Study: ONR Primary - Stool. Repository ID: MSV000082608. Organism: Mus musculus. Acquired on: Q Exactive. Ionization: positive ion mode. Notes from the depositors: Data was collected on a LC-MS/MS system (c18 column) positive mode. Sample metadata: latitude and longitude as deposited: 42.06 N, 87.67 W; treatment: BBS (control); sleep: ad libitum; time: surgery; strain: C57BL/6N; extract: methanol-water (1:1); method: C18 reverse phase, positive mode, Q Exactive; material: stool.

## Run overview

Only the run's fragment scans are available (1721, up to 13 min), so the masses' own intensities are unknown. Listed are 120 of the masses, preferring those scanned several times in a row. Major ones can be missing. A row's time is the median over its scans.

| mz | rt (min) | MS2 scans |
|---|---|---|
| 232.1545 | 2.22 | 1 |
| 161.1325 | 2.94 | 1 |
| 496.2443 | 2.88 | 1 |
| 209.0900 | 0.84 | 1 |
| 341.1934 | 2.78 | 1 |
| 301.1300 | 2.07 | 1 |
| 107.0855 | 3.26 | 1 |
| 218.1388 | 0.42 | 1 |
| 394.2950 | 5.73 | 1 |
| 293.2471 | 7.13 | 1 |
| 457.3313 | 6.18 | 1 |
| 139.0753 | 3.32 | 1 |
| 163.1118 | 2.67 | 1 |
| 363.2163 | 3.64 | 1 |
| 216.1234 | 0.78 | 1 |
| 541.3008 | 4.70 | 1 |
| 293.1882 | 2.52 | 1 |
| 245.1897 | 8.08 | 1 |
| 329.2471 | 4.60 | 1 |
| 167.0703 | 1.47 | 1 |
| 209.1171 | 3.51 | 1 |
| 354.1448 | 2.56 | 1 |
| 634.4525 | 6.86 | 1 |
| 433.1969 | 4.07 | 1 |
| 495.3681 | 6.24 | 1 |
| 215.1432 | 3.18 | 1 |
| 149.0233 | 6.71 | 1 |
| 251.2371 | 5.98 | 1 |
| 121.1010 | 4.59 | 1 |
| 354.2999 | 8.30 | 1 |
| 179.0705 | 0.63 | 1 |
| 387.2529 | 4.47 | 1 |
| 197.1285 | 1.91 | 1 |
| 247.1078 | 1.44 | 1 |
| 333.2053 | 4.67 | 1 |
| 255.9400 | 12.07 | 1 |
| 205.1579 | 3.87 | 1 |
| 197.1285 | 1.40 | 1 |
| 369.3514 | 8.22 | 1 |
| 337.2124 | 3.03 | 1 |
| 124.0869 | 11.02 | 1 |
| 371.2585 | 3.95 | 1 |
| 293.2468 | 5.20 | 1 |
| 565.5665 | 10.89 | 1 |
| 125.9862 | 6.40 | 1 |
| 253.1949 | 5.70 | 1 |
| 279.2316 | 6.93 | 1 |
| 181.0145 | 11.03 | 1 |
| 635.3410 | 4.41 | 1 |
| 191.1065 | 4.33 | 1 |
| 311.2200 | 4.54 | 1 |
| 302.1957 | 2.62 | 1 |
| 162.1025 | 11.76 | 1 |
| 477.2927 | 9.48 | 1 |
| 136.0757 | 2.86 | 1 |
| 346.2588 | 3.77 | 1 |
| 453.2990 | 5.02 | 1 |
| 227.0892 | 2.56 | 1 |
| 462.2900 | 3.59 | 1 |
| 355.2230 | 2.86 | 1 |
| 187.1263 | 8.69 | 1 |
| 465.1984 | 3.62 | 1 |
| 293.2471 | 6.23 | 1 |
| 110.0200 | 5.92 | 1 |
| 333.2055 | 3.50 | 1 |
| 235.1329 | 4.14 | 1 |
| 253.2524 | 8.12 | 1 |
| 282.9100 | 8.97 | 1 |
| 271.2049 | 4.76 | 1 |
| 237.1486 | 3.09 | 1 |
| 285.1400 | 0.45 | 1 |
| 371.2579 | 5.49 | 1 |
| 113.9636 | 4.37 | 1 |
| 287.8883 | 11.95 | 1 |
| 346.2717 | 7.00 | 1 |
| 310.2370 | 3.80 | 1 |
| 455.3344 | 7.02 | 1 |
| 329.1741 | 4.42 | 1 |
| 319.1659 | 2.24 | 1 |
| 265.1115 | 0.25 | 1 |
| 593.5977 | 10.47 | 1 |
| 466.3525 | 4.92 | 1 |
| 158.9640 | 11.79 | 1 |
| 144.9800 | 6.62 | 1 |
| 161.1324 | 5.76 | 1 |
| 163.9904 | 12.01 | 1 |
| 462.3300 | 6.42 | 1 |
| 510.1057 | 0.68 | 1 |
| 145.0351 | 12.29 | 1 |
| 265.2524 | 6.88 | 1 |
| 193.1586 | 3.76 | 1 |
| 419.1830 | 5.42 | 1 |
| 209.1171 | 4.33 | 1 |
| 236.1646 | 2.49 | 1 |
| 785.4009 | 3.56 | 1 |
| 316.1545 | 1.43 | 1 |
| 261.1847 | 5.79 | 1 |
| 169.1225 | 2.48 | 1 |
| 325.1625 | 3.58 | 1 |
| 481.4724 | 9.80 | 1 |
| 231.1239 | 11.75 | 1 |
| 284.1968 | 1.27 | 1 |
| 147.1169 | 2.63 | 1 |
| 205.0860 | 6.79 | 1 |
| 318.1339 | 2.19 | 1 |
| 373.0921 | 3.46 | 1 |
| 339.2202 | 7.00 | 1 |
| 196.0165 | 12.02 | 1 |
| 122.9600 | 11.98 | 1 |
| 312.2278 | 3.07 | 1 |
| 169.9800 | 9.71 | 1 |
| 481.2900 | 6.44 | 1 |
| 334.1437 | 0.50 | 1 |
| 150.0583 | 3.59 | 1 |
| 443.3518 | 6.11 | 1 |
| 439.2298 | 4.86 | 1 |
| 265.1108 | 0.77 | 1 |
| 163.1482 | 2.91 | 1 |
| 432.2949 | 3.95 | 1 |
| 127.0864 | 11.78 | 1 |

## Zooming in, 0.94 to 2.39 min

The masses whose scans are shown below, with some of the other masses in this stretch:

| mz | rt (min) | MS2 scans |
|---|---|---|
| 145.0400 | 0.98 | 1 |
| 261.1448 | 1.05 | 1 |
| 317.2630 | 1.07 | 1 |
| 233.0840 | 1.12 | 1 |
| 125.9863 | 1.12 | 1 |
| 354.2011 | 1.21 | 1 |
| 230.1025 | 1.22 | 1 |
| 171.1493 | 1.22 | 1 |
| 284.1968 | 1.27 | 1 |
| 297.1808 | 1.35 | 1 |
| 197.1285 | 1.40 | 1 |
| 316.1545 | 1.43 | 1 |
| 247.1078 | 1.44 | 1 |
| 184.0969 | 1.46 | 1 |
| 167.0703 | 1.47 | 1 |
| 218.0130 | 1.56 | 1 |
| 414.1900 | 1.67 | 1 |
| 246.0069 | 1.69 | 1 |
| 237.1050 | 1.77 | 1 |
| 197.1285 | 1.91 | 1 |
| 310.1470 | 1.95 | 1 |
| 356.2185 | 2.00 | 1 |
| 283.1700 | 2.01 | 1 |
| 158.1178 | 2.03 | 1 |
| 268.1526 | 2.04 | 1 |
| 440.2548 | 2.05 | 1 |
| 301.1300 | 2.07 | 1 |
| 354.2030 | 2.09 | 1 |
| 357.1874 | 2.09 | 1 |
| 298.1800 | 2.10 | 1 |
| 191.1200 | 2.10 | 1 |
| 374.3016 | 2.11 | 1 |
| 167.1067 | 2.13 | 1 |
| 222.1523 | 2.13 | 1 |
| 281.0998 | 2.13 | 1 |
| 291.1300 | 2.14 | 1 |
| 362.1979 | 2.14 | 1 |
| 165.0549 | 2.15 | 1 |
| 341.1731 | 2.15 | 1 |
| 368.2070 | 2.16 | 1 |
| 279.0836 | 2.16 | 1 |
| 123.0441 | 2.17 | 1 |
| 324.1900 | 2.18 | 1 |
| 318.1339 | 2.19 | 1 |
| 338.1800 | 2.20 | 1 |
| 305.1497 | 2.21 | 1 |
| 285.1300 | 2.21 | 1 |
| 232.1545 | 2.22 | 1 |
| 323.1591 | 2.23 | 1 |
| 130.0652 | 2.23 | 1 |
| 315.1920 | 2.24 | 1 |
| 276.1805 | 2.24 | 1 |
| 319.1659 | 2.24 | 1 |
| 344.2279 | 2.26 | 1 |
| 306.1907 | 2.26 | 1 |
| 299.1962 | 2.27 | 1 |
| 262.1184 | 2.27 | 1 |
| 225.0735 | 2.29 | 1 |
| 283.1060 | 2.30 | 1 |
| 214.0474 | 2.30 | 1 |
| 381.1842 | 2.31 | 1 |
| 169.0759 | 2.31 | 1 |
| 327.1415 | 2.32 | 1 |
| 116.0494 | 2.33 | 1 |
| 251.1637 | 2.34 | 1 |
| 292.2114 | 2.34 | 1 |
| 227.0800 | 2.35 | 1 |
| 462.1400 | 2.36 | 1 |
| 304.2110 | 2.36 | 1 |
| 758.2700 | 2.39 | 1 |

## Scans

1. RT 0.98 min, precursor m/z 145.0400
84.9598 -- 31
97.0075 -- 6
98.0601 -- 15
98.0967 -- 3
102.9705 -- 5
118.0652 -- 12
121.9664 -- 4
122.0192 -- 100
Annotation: No confident match or formula.

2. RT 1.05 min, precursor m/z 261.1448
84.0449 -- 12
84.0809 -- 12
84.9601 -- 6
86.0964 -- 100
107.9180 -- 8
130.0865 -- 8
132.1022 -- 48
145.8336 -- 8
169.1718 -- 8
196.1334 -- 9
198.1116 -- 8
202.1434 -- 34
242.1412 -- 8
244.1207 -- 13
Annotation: Tentatively gamma-Glutamylleucine, CC(C)CC(NC(=O)CCC(N)C(=O)O)C(=O)O or a related isomer (C11H20N2O5, [M+H]+). A better scan would help confirm this. (p = 0.61).
Assigned peaks: 84.0449 C4H6NO+ (loss of C7H15NO4); 84.0809 C5H10N+ (loss of C6H11NO5); 86.0964 C5H12N+ (loss of C6H9NO5); 130.0865 C6H12NO2+ (loss of C5H9NO3); 132.1022 C6H14NO2+ (loss of C5H7NO3); 198.1116 C10H16NO3+ (loss of CH5NO2); 202.1434 C10H20NO3+ (loss of CHNO2)

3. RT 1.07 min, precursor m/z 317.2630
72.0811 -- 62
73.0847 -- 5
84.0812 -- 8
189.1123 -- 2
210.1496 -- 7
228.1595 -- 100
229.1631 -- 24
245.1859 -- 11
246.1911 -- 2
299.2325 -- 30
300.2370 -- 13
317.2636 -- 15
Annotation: C16H34N3O3+; most likely C16H33N3O3 as [M+H]+. No structure assigned. The selected precursor is its M+1 isotope peak. (p = 0.83)

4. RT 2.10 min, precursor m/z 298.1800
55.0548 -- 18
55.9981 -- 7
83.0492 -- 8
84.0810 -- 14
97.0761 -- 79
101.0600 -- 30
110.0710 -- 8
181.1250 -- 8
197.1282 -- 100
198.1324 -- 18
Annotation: Low-mass fragments fit 110.0710 C5H8N3+, 101.0600 C5H9O2+, 97.0761 C5H9N2+, 84.0810 C5H10N+, 83.0492 C5H7O+, 55.0548 C4H7+.

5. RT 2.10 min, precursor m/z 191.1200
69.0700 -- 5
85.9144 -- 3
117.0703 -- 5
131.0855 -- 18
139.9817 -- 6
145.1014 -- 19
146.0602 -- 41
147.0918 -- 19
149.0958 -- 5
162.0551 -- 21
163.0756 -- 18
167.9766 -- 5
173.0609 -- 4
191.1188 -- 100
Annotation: Low-mass fragments fit 147.0918 C9H11N2+, 145.1014 C11H13+, 117.0703 C9H9+, 69.0700 C5H9+.

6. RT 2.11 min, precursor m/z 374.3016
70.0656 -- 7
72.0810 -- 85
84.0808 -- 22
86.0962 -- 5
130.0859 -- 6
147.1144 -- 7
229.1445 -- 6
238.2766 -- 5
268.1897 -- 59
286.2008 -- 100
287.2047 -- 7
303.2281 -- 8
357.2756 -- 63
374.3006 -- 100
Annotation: C19H40N3O4+; most likely C19H39N3O4 as [M+H]+. No structure assigned. (p = 0.80).
Possible structures for C19H39N3O4 [M+H]+ (probability): 9% NCCCCNCCCNC(=O)CCCCCCCC(=O)OCCCO (in silico); 4% NCCCCNCCCNC(=O)CC(O)CCCCCCCCC(=O)O (in silico); 87% none of these
Assigned peaks: 70.0656 C4H8N+; 72.0810 C4H10N+; 84.0808 C5H10N+; 86.0962 C5H12N+; 130.0859 C6H12NO2+; 286.2008 C15H28NO4+ (loss of C4H12N2); 303.2281 C15H31N2O4+ (loss of C4H9N); 357.2756 C19H37N2O4+ (loss of NH3); 374.3006 C19H40N3O4+ precursor

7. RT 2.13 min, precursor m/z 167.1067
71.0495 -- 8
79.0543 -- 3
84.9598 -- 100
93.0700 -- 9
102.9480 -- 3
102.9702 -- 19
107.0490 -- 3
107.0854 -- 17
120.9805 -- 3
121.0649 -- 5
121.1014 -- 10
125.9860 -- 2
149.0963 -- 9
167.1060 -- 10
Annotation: Composition C10H15O2+; not identified further. Some main peaks are unassigned, so the spectrum may be mixed.

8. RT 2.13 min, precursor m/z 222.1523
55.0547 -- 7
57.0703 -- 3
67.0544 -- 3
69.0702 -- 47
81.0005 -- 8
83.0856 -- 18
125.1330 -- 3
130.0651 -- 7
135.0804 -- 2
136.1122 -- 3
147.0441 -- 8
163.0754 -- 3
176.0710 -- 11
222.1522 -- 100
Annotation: Formula candidates: C10H24NO2S+ 0.37. Low-mass fragments fit 57.0703 C4H9+.

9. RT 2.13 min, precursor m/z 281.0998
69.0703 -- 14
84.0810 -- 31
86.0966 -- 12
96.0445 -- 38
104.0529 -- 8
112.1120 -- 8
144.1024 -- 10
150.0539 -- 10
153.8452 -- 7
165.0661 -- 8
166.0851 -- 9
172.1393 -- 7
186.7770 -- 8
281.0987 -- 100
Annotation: Low-mass fragments fit 144.1024 C7H14NO2+, 96.0445 C5H6NO+, 86.0966 C5H12N+, 84.0810 C5H10N+, 69.0703 C5H9+. Often a marker: 86.0966 (leucine or isoleucine immonium), 84.0810 (lysine or pipecolate immonium); isomers are possible.

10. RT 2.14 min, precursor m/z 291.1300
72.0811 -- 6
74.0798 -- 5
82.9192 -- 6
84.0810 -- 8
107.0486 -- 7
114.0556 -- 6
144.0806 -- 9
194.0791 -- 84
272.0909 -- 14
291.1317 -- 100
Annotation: Tentative composition C13H20N2NaO4+. A better scan would help confirm this. (p = 0.66).
Possible structures for C13H20N2O4 [M+Na]+ (probability): 14% CC(=O)N1CCCC(C(=O)N2CCCC2C(=O)O)C1; 4% CC(=O)N1CCC(C(=O)N2CCCC2C(=O)O)CC1; 82% none of these
Assigned peaks: 72.0811 C4H10N+; 84.0810 C5H10N+; 107.0486 C7H7O+ (loss of C6H13N2NaO3); 114.0556 C5H8NO2+ (loss of C8H12NNaO2); 144.0806 C10H10N+; 194.0791 C8H13NNaO3+ (loss of C5H7NO); 291.1317 C13H20N2NaO4+ precursor

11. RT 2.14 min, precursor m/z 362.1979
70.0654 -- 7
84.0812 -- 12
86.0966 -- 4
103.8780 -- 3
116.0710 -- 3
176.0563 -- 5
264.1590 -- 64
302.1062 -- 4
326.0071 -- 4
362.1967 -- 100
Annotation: Low-mass fragments fit 116.0710 C5H10NO2+, 86.0966 C5H12N+, 84.0812 C5H10N+, 70.0654 C4H8N+. Often a marker: 84.0812 (lysine or pipecolate immonium); isomers are possible.

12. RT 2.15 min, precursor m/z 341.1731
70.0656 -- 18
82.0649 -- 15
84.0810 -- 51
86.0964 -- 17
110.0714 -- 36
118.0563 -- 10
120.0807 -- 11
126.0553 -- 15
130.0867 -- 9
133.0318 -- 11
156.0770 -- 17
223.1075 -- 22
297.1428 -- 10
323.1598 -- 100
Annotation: Low-mass fragments fit 156.0770 C6H10N3O2+, 130.0867 C6H12NO2+, 126.0553 C6H8NO2+, 120.0807 C8H10N+, 110.0714 C5H8N3+, 86.0964 C5H12N+, 84.0810 C5H10N+, 82.0649 C5H8N+, 70.0656 C4H8N+. Often a marker: 110.0714 (histidine immonium), 86.0964 (leucine or isoleucine immonium), 84.0810 (lysine or pipecolate immonium); isomers are possible.

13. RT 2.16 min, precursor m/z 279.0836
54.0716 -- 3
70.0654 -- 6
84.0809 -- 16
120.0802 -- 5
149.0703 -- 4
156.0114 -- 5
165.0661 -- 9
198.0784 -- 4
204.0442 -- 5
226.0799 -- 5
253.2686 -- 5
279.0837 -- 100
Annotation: Formula candidates: C10H19N2O3S2+ 0.08. Low-mass fragments fit 120.0802 C8H10N+, 84.0809 C5H10N+, 70.0654 C4H8N+. Often a marker: 120.0802 (phenylalanine immonium), 84.0809 (lysine or pipecolate immonium), 70.0654 (proline immonium); isomers are possible.

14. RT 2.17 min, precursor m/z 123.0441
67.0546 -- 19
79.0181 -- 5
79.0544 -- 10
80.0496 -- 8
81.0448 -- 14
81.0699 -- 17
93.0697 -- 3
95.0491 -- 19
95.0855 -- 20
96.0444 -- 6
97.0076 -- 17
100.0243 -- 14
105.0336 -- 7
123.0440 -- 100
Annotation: Tentative composition C7H7O2+. May be an in-source fragment.

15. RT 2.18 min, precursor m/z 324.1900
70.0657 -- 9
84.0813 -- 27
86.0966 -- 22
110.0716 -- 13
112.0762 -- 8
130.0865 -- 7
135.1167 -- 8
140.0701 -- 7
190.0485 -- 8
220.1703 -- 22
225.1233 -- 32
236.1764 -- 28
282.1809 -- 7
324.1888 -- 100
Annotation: C14H27N3NaO4+; most likely C14H27N3O4 as [M+Na]+. No structure assigned. A better scan would help confirm this. (p = 0.86).
Assigned peaks: 70.0657 C4H8N+; 84.0813 C5H10N+; 86.0966 C5H12N+; 110.0716 C5H8N3+; 112.0762 C6H10NO+; 130.0865 C6H12NO2+ (loss of C8H15N2NaO2); 135.1167 C10H15+ (loss of C4H12N3NaO4); 140.0701 C7H10NO2+ (loss of C7H17N2NaO2); 225.1233 C11H17N2O3+; 236.1764 C13H22N3O+; 282.1809 C14H24N3O3+; 324.1888 C14H27N3NaO4+ precursor

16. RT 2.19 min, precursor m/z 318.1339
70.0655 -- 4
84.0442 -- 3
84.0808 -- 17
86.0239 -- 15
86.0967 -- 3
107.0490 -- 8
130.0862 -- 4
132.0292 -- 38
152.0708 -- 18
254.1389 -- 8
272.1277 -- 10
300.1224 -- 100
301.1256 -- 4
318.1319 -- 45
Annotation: Tentative composition C17H20NO5+. A better scan would help confirm this. (p = 0.70).
Assigned peaks: 70.0655 C4H8N+; 84.0808 C5H10N+; 86.0239 C3H4NO2+; 107.0490 C7H7O+; 130.0862 C6H12NO2+ (loss of C11H8O3); 132.0292 C4H6NO4+ (loss of C13H14O); 152.0708 C8H10NO2+ (loss of C9H10O3); 272.1277 C16H18NO3+ (loss of CH2O2); 300.1224 C17H18NO4+ (loss of H2O); 318.1319 C17H20NO5+ precursor

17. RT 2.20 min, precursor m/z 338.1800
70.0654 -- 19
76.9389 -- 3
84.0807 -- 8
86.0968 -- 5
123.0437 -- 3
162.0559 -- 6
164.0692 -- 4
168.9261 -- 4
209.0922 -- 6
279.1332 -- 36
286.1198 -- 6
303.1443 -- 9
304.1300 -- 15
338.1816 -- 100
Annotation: Low-mass fragments fit 123.0437 C7H7O2+, 86.0968 C5H12N+, 84.0807 C5H10N+, 70.0654 C4H8N+. Often a marker: 84.0807 (lysine or pipecolate immonium), 70.0654 (proline immonium); isomers are possible.

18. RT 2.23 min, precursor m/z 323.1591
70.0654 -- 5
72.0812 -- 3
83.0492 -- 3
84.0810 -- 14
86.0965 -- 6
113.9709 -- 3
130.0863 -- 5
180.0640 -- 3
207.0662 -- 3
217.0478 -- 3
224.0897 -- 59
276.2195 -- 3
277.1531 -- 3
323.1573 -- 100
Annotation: Tentative composition C14H24N2NaO5+. (p = 0.67).
Assigned peaks: 70.0654 C4H8N+; 72.0812 C4H10N+; 83.0492 C5H7O+; 84.0810 C5H10N+; 86.0965 C5H12N+; 130.0863 C6H12NO2+ (loss of C8H12NNaO3); 180.0640 C7H11NNaO3+ (loss of C7H13NO2); 224.0897 C9H15NNaO4+ (loss of C5H9NO); 277.1531 C13H22N2NaO3+ (loss of CH2O2); 323.1573 C14H24N2NaO5+ precursor

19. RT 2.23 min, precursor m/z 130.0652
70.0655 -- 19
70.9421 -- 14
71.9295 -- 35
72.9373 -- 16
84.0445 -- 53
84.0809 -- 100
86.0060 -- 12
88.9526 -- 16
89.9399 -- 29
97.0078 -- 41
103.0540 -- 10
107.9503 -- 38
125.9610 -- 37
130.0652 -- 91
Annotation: Composition C9H8N+; not identified further. A better scan would help confirm this. Some main peaks are unassigned, so the spectrum may be mixed.

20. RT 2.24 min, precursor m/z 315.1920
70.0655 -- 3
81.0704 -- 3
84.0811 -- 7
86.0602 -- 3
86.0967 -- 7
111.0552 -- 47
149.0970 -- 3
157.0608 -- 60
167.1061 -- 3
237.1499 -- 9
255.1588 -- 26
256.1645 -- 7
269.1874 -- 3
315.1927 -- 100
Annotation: Low-mass fragments fit 157.0608 C6H9N2O3+, 111.0552 C5H7N2O+, 86.0967 C5H12N+, 84.0811 C5H10N+, 70.0655 C4H8N+.

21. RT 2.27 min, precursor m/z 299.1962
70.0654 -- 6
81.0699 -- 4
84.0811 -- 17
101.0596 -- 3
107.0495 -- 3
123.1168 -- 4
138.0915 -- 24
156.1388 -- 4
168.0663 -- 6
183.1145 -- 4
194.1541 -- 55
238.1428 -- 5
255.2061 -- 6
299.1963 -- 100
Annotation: Tentative composition C15H27N2O4+. (p = 0.89).
Assigned peaks: 70.0654 C4H8N+; 81.0699 C6H9+; 84.0811 C5H10N+; 101.0596 C5H9O2+ (loss of C10H18N2O2); 107.0495 C7H7O+ (loss of C8H20N2O3); 123.1168 C9H15+ (loss of C6H12N2O4); 138.0915 C8H12NO+ (loss of C7H15NO3); 156.1388 C9H18NO+ (loss of C6H9NO3); 168.0663 C8H10NO3+ (loss of C7H17NO); 194.1541 C12H20NO+ (loss of C3H7NO3); 238.1428 C13H20NO3+ (loss of C2H7NO); 255.2061 C14H27N2O2+ (loss of CO2); 299.1963 C15H27N2O4+ precursor

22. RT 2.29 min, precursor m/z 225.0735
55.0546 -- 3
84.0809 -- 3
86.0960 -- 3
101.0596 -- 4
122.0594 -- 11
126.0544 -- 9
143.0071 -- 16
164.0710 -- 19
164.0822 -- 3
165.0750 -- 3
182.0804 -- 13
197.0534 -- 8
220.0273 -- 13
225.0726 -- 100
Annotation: Low-mass fragments fit 101.0596 C5H9O2+, 55.0546 C4H7+.

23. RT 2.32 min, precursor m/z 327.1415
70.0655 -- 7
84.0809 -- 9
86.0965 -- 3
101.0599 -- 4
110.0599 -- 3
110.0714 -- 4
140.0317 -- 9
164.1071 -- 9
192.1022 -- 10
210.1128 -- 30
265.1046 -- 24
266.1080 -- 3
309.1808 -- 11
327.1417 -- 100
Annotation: Low-mass fragments fit 164.1071 C10H14NO+, 110.0714 C5H8N3+, 110.0599 C6H8NO+, 101.0599 C5H9O2+, 86.0965 C5H12N+, 84.0809 C5H10N+, 70.0655 C4H8N+. Often a marker: 84.0809 (lysine or pipecolate immonium), 70.0655 (proline immonium); isomers are possible.

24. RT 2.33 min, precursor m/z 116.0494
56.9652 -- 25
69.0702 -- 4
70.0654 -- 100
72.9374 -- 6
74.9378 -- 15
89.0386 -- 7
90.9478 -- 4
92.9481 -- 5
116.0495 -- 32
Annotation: Tentative composition C8H6N+. May be an in-source fragment. Some main peaks are unassigned, so the spectrum may be mixed.

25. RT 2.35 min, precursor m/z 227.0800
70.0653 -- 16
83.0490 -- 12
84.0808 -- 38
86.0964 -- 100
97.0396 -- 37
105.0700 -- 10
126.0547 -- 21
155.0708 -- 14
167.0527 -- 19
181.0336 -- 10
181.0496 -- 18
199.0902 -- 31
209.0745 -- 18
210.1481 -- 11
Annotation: Low-mass fragments fit 155.0708 C8H11O3+, 126.0547 C6H8NO2+, 105.0700 C8H9+, 97.0396 C4H5N2O+, 86.0964 C5H12N+, 84.0808 C5H10N+, 83.0490 C5H7O+, 70.0653 C4H8N+. Often a marker: 86.0964 (leucine or isoleucine immonium), 84.0808 (lysine or pipecolate immonium), 70.0653 (proline immonium); isomers are possible.

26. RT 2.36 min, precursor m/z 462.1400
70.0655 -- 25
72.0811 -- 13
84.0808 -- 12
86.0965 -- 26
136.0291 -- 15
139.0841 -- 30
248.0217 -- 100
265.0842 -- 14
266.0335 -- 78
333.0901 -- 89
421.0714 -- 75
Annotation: Low-mass fragments fit 86.0965 C5H12N+, 84.0808 C5H10N+, 72.0811 C4H10N+, 70.0655 C4H8N+. Often a marker: 86.0965 (leucine or isoleucine immonium), 70.0655 (proline immonium); isomers are possible.

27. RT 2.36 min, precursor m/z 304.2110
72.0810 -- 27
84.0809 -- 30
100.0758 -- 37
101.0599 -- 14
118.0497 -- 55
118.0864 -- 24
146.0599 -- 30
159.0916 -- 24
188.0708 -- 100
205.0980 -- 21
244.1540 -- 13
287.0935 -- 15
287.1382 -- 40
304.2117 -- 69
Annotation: Low-mass fragments fit 118.0864 C5H12NO2+, 118.0497 C4H8NO3+, 101.0599 C5H9O2+, 100.0758 C5H10NO+, 84.0809 C5H10N+, 72.0810 C4H10N+. Often a marker: 84.0809 (lysine or pipecolate immonium); isomers are possible.

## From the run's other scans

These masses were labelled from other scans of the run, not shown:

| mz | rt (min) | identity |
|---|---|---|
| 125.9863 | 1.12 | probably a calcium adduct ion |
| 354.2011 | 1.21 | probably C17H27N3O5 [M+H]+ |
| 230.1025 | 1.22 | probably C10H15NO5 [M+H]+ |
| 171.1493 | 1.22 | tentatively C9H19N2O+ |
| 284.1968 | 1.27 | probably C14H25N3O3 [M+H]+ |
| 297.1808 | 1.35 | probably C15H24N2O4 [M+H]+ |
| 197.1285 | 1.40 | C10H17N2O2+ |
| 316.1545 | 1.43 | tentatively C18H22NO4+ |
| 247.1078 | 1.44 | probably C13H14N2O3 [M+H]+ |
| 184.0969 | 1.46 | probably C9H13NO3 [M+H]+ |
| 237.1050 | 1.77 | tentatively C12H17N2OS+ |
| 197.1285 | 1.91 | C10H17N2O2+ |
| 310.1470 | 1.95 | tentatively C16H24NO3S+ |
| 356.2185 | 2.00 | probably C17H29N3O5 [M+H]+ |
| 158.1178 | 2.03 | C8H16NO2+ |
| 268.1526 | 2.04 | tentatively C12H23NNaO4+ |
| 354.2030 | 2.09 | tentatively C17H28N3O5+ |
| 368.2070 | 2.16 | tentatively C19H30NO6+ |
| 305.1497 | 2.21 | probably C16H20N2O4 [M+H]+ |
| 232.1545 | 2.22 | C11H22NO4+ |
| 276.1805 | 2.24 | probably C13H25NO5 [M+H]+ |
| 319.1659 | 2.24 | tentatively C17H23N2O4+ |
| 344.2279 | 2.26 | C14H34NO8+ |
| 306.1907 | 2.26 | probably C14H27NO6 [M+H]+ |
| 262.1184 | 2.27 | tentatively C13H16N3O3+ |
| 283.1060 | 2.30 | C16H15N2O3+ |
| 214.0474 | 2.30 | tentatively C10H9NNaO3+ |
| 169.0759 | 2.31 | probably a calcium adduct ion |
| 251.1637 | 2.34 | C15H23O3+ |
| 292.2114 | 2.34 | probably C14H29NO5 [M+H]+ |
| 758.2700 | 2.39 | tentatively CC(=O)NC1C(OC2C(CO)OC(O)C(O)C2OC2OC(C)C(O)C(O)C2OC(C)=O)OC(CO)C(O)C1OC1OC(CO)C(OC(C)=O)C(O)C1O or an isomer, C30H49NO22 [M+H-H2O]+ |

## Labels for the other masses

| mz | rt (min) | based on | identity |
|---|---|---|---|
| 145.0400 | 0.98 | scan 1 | no label |
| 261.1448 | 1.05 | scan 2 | tentatively gamma-Glutamylleucine or an isomer, C11H20N2O5 [M+H]+ |
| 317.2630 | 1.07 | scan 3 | perhaps an isotope peak of C16H34N3O3+ |
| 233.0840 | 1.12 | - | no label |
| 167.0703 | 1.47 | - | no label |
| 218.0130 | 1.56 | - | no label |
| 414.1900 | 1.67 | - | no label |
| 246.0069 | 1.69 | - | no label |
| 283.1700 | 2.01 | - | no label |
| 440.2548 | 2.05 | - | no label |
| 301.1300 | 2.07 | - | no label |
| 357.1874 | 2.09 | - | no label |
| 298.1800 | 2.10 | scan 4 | no label |
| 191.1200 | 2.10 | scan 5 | no label |
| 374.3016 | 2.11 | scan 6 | probably C19H39N3O4 [M+H]+ |
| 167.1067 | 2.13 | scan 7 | probably C10H15O2+ (the spectrum may be mixed) |
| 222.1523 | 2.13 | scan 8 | no label |
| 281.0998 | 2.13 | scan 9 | no label |
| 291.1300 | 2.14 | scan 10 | tentatively C13H20N2NaO4+ |
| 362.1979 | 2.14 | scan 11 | no label |
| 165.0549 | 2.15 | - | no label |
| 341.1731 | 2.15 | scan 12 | no label |
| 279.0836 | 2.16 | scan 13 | no label |
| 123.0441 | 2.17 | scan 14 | tentatively C7H7O2+ |
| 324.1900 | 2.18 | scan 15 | probably C14H27N3O4 [M+Na]+ |
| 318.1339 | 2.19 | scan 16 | tentatively C17H20NO5+ |
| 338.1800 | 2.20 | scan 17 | no label |
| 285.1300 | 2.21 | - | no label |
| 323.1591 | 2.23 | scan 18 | tentatively C14H24N2NaO5+ |
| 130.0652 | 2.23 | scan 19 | probably C9H8N+ (the spectrum may be mixed) |
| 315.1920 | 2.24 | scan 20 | no label |
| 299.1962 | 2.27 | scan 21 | tentatively C15H27N2O4+ |
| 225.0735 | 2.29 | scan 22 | no label |
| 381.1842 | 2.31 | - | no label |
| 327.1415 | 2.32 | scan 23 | no label |
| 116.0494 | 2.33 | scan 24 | tentatively C8H6N+ (the spectrum may be mixed) |
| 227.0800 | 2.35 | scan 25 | no label |
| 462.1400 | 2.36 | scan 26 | no label |
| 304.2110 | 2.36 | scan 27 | no label |